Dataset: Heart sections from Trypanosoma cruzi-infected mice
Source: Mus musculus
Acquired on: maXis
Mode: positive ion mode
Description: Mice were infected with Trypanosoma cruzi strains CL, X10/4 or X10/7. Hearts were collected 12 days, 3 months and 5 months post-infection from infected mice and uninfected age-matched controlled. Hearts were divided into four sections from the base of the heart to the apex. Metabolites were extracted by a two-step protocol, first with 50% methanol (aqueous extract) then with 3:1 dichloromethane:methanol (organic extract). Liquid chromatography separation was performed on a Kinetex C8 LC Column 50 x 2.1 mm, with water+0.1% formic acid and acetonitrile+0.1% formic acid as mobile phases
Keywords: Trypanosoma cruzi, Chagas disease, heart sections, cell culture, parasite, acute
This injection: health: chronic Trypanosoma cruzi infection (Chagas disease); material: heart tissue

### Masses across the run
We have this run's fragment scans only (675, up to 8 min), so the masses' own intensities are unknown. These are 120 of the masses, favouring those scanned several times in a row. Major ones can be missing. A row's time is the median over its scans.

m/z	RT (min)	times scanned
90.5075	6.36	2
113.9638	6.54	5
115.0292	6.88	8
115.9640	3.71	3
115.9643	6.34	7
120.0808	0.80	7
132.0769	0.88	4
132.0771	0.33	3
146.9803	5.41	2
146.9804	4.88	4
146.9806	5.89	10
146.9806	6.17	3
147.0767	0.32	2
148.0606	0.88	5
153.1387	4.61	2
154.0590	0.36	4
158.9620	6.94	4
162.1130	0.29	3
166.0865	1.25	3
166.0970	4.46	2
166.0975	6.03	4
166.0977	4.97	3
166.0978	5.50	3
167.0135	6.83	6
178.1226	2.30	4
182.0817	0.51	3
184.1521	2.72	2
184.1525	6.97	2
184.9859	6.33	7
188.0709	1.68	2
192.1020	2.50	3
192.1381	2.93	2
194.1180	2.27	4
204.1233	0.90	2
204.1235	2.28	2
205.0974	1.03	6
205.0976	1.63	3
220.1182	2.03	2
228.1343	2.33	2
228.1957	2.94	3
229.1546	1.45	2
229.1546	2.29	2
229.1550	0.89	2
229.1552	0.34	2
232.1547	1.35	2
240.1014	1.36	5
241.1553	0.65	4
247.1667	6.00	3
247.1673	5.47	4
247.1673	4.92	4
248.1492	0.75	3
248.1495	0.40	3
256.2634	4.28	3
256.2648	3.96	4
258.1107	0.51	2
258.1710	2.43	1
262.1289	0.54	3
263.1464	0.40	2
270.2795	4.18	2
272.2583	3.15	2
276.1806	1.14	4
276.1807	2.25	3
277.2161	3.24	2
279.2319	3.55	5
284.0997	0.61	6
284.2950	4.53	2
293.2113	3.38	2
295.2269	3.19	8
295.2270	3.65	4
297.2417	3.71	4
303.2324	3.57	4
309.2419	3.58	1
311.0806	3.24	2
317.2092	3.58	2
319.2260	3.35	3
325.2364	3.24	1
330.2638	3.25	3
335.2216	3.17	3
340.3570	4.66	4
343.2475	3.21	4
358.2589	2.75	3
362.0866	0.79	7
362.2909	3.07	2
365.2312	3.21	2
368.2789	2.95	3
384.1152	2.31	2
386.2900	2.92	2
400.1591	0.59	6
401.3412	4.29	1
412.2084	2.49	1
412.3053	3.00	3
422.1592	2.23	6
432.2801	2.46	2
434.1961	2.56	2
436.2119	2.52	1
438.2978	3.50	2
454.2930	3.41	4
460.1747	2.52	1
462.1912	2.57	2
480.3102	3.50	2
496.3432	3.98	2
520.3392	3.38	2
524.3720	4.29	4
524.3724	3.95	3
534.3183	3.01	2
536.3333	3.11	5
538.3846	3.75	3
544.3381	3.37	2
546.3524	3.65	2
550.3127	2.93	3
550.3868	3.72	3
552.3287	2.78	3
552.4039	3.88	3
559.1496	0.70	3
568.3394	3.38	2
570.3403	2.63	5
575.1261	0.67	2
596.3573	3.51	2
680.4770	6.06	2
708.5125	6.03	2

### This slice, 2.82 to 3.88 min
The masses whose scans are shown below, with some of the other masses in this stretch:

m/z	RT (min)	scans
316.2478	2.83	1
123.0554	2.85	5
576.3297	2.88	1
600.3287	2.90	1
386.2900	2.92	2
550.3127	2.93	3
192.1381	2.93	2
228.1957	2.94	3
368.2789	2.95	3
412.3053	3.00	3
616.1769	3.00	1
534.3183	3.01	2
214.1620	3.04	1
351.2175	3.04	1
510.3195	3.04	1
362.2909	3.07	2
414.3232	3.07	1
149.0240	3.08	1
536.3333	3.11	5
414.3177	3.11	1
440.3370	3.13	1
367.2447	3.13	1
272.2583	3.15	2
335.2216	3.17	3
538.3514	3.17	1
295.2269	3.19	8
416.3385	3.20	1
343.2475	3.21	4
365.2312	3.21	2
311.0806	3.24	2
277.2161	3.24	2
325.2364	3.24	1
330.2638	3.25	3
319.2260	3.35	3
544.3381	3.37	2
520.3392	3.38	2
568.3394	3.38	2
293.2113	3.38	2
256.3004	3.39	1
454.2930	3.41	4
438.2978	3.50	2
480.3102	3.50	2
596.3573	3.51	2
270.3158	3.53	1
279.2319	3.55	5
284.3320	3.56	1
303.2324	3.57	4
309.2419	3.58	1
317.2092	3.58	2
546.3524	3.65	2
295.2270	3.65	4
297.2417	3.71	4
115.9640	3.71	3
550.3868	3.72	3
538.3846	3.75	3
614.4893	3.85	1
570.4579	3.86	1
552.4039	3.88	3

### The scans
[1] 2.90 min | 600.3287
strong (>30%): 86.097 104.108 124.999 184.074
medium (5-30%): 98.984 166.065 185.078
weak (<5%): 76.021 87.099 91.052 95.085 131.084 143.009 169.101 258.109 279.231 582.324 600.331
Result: C30H51NO9P+; most likely C30H50NO9P as [M+H]+. No structure assigned. Class: Glycerophospholipids.
Peak formulas, by exact mass: 600.331: precursor; 124.999: C2H6O4P+; 104.108: C5H14NO+; 98.984: H4O4P+; 86.097: C5H12N+

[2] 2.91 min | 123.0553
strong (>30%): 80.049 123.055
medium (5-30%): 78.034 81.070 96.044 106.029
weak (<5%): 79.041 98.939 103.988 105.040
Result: Likely Nicotinamide, NC(=O)c1cccnc1 (C6H6N2O, [M+H]+). Class: Pyridines and derivatives.
Structure candidates for C6H6N2O [M+H]+, most likely first: Nicotinamide, NC(=O)c1cccnc1 (89%); other (11%)
Peak formulas, by exact mass: 123.055: precursor; 106.029: C6H4NO+ (NH3 lost); 96.044: C5H6NO+ (HCN lost); 80.049: C5H6N+ (HNCO lost); 78.034: C5H4N+ (CH3NO lost)

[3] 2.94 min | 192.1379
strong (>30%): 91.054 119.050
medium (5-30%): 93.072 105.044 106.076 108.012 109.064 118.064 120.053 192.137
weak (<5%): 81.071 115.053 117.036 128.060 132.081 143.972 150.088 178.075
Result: Likely DEET, CCN(CC)C(=O)c1cccc(C)c1 (C12H17NO, [M+H]+). Class: Benzene and substituted derivatives.
Structure candidates for C12H17NO [M+H]+, most likely first: DEET, CCN(CC)C(=O)c1cccc(C)c1 (87%); other (13%)
Peak formulas, by exact mass: 192.137: precursor; 119.050: C8H7O+ (*C(=O)c1cccc(C)c1); 118.064: C8H8N+ (C4H10O lost); 109.064: C7H9O+ (C5H9N lost); 91.054: C7H7+ (*c1cccc(C)c1)

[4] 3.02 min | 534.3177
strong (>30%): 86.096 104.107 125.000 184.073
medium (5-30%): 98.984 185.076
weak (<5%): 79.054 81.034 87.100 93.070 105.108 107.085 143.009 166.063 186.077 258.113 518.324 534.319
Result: Probably PC 18:2, C26H48NO8P, as [M+H]+.
Peak formulas, by exact mass: 534.319: precursor; 184.073: C5H15NO4P+; 125.000: C2H6O4P+; 104.107: C5H14NO+; 98.984: H4O4P+; 86.096: C5H12N+

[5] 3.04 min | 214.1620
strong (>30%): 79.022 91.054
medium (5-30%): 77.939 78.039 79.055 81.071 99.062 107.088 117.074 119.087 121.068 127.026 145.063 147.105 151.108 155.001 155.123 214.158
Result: Fragments with one fitting formula: 81.071 C6H9+, 79.055 C6H7+. No formula scored well. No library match.

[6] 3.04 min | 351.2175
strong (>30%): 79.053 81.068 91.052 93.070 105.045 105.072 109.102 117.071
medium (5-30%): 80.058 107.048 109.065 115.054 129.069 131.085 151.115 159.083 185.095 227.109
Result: C20H31O5+; most likely C20H30O5 as [M+H]+. No structure assigned.
Peak formulas, by exact mass: 185.095: C13H13O+; 131.085: C10H11+; 129.069: C10H9+; 117.071: C9H9+; 115.054: C9H7+; 109.102: C8H13+; 109.065: C7H9O+; 107.048: C7H7O+; 93.070: C7H9+; 91.052: C7H7+; 79.053: C6H7+

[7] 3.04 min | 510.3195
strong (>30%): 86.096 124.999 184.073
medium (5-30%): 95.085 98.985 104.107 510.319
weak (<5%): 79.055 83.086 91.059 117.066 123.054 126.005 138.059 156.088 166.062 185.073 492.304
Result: Tentatively the lipid LPC 16:1;O (C24H48NO8P, [M+H]+).
Peak formulas, by exact mass: 510.319: precursor; 184.073: C5H15NO4P+; 166.062: C5H13NO3P+; 124.999: C2H6O4P+; 104.107: C5H14NO+; 98.985: H4O4P+; 95.085: C7H11+; 86.096: C5H12N+; 79.055: C6H7+

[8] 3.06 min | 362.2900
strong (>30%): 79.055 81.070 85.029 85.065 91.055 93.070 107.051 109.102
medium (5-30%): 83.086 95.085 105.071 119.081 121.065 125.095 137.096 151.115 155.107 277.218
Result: Probably FA 18:1;O3 methyl ester, C19H36O5, as [M+NH4]+.
Peak formulas, by exact mass: 277.218: C18H29O2+; 155.107: C9H15O2+; 137.096: C9H13O+; 125.095: C8H13O+; 121.065: C8H9O+; 109.102: C8H13+; 107.051: C7H7O+; 105.071: C8H9+; 95.085: C7H11+; 93.070: C7H9+; 91.055: C7H7+; 85.065: C5H9O+; 85.029: C4H5O2+; 83.086: C6H11+; 81.070: C6H9+; 79.055: C6H7+

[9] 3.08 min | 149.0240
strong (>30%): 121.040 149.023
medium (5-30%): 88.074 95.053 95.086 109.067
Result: Ion formula probably C8H5O3+. A better scan would help confirm this.

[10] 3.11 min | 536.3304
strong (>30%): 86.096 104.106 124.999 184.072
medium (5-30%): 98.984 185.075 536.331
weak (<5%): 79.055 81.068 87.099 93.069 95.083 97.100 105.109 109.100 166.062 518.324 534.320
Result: C26H51NO8P+; most likely C26H50NO8P as [M+H]+. No structure assigned. Class: Glycerophospholipids.
Peak formulas, by exact mass: 536.331: precursor; 184.072: C5H15NO4P+; 166.062: C5H13NO3P+; 124.999: C2H6O4P+; 104.106: C5H14NO+; 98.984: H4O4P+; 86.096: C5H12N+

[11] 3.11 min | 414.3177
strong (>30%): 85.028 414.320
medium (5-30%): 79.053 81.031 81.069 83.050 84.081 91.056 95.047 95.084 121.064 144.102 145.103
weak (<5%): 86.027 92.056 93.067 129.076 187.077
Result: C23H44NO5+; most likely C23H43NO5 as [M+H]+. No structure assigned. A better scan would help confirm this.
Peak formulas, by exact mass: 414.320: precursor; 187.077: C12H11O2+; 144.102: C7H14NO2+; 121.064: C8H9O+; 95.084: C7H11+; 91.056: C7H7+; 85.028: C4H5O2+; 84.081: C5H10N+; 83.050: C5H7O+; 81.069: C6H9+; 79.053: C6H7+

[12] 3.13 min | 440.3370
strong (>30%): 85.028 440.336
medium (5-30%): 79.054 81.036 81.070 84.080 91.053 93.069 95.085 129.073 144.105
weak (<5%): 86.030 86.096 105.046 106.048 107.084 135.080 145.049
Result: Composition C25H46NO5+; not identified further. A better scan would help confirm this.
Peak formulas, by exact mass: 440.336: precursor; 95.085: C7H11+; 93.069: C7H9+; 91.053: C7H7+; 86.096: C5H12N+; 85.028: C4H5O2+; 84.080: C5H10N+; 81.070: C6H9+; 79.054: C6H7+

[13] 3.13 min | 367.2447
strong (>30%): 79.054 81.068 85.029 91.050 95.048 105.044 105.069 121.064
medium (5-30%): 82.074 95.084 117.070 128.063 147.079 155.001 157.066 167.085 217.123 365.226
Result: Comes out with scan 8, and together they fit one molecule, C19H36O5, as [M+NH4]+ there and [M+Na]+ here. Going by this scan only: Composition C21H35O5+; not identified further. A better scan would help confirm this.
Peak formulas, by exact mass: 167.085: C13H11+; 157.066: C11H9O+; 147.079: C10H11O+; 121.064: C8H9O+; 117.070: C9H9+; 105.069: C8H9+; 95.084: C7H11+; 95.048: C6H7O+; 85.029: C4H5O2+; 81.068: C6H9+; 79.054: C6H7+

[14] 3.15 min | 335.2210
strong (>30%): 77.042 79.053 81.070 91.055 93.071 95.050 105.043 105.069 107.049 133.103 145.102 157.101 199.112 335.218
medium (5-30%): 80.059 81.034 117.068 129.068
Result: C20H31O4+; most likely C20H30O4 as [M+H]+. No structure assigned.
Peak formulas, by exact mass: 335.218: precursor; 157.101: C12H13+ (C8H18O4 lost); 145.102: C11H13+ (C9H18O4 lost); 133.103: C10H13+; 117.068: C9H9+; 107.049: C7H7O+; 105.069: C8H9+; 95.050: C6H7O+; 93.071: C7H9+; 91.055: C7H7+; 81.070: C6H9+; 81.034: C5H5O+; 79.053: C6H7+

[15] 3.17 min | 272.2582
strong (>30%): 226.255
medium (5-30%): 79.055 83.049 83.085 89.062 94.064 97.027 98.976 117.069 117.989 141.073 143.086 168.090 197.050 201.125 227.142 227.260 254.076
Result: Ion formula probably C16H34NO2+.
Peak formulas, by exact mass: 226.255: C15H32N+ (CH2O2 lost); 94.064: C6H8N+; 83.085: C6H11+ (C10H23NO2 lost); 83.049: C5H7O+; 79.055: C6H7+

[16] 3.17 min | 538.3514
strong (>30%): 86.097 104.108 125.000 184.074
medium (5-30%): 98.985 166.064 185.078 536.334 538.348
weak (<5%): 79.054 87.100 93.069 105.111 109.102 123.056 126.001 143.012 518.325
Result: C26H53NO8P+; most likely C26H52NO8P as [M+H]+. No structure assigned. Class: Glycerophospholipids.
Peak formulas, by exact mass: 538.348: precursor; 125.000: C2H6O4P+; 104.108: C5H14NO+; 98.985: H4O4P+; 86.097: C5H12N+

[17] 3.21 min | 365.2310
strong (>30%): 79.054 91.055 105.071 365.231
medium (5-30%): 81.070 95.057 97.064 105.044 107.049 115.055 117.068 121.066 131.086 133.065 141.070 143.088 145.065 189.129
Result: Composition C21H33O5+; not identified further. A better scan would help confirm this.
Structure candidates for C21H32O5 [M+H]+, most likely first: CCOCC(C)(C)C(O)C=CC1C=CC(=O)C1CC=CCCCC(=O)O (16%); other (84%)
Peak formulas, by exact mass: 365.231: precursor; 189.129: C13H17O+ (C8H16O4 lost); 145.065: C10H9O+; 141.070: C11H9+; 133.065: C9H9O+; 131.086: C10H11+; 121.066: C8H9O+; 117.068: C9H9+; 115.055: C9H7+; 107.049: C7H7O+; 105.071: C8H9+; 97.064: C6H9O+; 91.055: C7H7+; 81.070: C6H9+; 79.054: C6H7+

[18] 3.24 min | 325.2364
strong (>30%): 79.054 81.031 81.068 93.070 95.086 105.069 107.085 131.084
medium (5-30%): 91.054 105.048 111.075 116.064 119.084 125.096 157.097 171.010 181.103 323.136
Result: Ion formula probably C19H33O4+.
Peak formulas, by exact mass: 125.096: C8H13O+; 119.084: C9H11+; 107.085: C8H11+; 105.069: C8H9+; 95.086: C7H11+; 93.070: C7H9+; 91.054: C7H7+; 81.068: C6H9+; 79.054: C6H7+

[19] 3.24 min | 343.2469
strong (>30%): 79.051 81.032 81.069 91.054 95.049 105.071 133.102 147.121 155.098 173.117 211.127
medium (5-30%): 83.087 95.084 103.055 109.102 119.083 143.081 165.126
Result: Ion formula probably C19H35O5+.
Peak formulas, by exact mass: 173.117: C9H17O3+ (C10H18O2 lost); 165.126: C11H17O+ (C8H18O4 lost); 133.102: C10H13+; 109.102: C8H13+; 105.071: C8H9+; 103.055: C8H7+; 95.084: C7H11+; 95.049: C6H7O+; 91.054: C7H7+; 83.087: C6H11+; 81.069: C6H9+; 81.032: C5H5O+

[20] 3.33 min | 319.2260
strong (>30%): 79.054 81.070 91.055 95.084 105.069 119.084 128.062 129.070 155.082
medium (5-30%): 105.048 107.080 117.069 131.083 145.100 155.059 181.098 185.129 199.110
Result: Fragments with one fitting formula: 107.080 C3H11N2O2+. No formula scored well. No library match.

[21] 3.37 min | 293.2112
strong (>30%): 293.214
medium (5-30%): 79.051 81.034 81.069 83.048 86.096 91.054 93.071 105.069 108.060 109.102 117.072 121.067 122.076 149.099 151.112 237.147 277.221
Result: Precursor loses C4H8 to 237.147. Fragments with one fitting formula: 109.102 C8H13+, 93.071 C7H9+, 86.096 C5H12N+. Possible markers: 86.096 (leucine or isoleucine immonium). No formula scored well. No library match.

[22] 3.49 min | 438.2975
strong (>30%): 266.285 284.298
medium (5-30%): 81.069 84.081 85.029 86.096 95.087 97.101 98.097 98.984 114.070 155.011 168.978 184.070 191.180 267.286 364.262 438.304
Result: Probably LPE O-16:1, C21H44NO6P, as [M+H]+.
Peak formulas, by exact mass: 364.262: C18H39NO4P+ (C3H6O2 lost); 284.298: C18H38NO+ (C3H7O5P lost); 266.285: C18H36N+ (C3H9O6P lost); 191.180: C14H23+; 155.011: C3H8O5P+; 98.984: H4O4P+; 98.097: C6H12N+; 97.101: C7H13+; 95.087: C7H11+; 86.096: C5H12N+; 85.029: C4H5O2+; 84.081: C5H10N+; 81.069: C6H9+

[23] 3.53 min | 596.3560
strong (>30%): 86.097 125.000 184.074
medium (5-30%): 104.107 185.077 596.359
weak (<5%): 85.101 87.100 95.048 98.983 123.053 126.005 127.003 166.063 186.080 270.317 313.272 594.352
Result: Probably PC 20:1;O2, C28H54NO10P, as [M+H]+.
Peak formulas, by exact mass: 270.317: C18H40N+; 125.000: C2H6O4P+; 104.107: C5H14NO+; 86.097: C5H12N+

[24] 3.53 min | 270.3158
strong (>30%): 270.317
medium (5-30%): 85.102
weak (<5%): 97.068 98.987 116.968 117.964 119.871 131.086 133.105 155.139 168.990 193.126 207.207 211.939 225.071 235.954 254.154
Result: Ion formula probably C18H40N+.

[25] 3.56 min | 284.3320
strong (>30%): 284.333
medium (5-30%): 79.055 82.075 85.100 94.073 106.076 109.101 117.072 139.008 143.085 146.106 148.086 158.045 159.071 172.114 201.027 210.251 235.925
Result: Fragments with one fitting formula: 85.100 C6H13+, 79.055 C6H7+. No formula scored well. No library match.

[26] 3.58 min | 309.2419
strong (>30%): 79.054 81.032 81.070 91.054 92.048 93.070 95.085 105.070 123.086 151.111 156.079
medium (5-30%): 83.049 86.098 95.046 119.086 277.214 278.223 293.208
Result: Precursor loses CH4O to 277.214. Fragments with one fitting formula: 86.098 C5H12N+. Possible markers: 86.098 (leucine or isoleucine immonium). No formula scored well. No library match.

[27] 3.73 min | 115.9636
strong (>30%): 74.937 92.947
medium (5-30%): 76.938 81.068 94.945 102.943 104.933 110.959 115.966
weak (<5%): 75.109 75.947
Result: Reads as inorganic or metal-containing ion.

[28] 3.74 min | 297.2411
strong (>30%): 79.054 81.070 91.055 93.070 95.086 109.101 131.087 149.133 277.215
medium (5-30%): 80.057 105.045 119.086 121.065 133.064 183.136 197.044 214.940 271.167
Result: Composition C18H33O3+; not identified further. A better scan would help confirm this.
Peak formulas, by exact mass: 183.136: C11H19O2+ (C7H14O lost); 149.133: C11H17+ (C7H16O3 lost); 133.064: C9H9O+; 131.087: C10H11+; 121.065: C8H9O+; 119.086: C9H11+; 109.101: C8H13+ (C10H20O3 lost); 95.086: C7H11+; 93.070: C7H9+; 91.055: C7H7+; 81.070: C6H9+; 79.054: C6H7+

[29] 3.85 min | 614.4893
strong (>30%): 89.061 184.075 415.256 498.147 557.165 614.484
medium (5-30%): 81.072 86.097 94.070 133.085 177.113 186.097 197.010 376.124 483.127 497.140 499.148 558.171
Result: Fragments with one fitting formula: 89.061 C4H9O2+, 86.097 C5H12N+. Possible markers: 89.061 (polyethylene glycol unit). No formula scored well. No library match.

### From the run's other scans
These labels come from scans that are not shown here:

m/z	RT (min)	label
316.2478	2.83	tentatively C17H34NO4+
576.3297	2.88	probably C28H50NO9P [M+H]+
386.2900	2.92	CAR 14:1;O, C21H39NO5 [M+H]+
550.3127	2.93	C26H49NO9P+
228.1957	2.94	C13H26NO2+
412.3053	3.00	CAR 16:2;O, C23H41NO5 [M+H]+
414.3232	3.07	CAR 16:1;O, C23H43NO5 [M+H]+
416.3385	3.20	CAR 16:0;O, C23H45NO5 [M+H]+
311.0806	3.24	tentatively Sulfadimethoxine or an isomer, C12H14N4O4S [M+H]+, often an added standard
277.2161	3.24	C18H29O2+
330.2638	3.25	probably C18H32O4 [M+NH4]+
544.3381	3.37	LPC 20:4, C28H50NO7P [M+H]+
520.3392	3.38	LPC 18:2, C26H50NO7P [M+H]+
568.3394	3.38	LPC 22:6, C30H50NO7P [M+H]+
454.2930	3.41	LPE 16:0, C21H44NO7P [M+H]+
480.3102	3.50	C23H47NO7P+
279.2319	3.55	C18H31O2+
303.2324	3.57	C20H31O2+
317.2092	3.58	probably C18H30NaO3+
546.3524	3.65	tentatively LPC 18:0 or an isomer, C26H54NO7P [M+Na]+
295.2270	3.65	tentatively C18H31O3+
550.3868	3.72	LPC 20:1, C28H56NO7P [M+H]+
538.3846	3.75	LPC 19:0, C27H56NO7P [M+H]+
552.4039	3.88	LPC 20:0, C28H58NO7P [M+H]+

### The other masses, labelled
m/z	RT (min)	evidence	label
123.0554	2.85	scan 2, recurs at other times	likely Nicotinamide, C6H6N2O [M+H]+ (perhaps background, or a peak's tail)
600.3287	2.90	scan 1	probably C30H50NO9P [M+H]+
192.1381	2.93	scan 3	likely DEET, C12H17NO [M+H]+
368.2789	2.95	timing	probably [M+H-H2O]+ of the molecule that gives 386.2900 (CAR 14:1;O)
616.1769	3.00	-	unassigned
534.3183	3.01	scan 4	likely PC 18:2, C26H48NO8P [M+H]+
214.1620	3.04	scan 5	unassigned
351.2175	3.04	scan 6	probably C20H30O5 [M+H]+
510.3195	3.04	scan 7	tentatively LPC 16:1;O, C24H48NO8P [M+H]+
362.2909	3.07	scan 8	likely FA 18:1;O3 methyl ester, C19H36O5 [M+NH4]+
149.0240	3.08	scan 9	tentatively C8H5O3+
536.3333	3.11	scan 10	probably C26H50NO8P [M+H]+
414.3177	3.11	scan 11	probably C23H43NO5 [M+H]+
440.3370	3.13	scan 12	probably C25H46NO5+
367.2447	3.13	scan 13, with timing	probably C21H35O5+, though it may just be [M+Na]+ of the molecule that gives 362.2909 (likely FA 18:1;O3 methyl ester)
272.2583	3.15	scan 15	tentatively C16H34NO2+
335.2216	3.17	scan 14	probably C20H30O4 [M+H]+
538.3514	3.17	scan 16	probably C26H52NO8P [M+H]+
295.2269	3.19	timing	probably [M+H-H2O]+ of the molecule that gives 330.2638 (C18H32O4)
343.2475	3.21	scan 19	tentatively C19H35O5+
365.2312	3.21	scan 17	probably C21H33O5+
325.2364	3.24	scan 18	tentatively C19H33O4+
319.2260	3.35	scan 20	unassigned
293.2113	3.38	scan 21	unassigned
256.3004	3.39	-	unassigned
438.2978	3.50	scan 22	likely LPE O-16:1, C21H44NO6P [M+H]+
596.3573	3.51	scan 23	likely PC 20:1;O2, C28H54NO10P [M+H]+
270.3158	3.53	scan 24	tentatively C18H40N+
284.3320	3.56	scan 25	unassigned
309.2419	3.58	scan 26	unassigned
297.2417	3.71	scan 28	probably C18H33O3+
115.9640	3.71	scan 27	probably an inorganic or metal-containing ion
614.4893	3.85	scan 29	unassigned
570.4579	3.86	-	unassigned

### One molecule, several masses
- At 2.92 min, 2 masses probably come from one molecule, CAR 14:1;O (C21H39NO5): 386.2900 [M+H]+ and 368.2789 [M+H-H2O]+.
- At 3.25 min, 2 masses probably come from one molecule, C18H32O4: 330.2638 [M+NH4]+ and 295.2269 [M+H-H2O]+.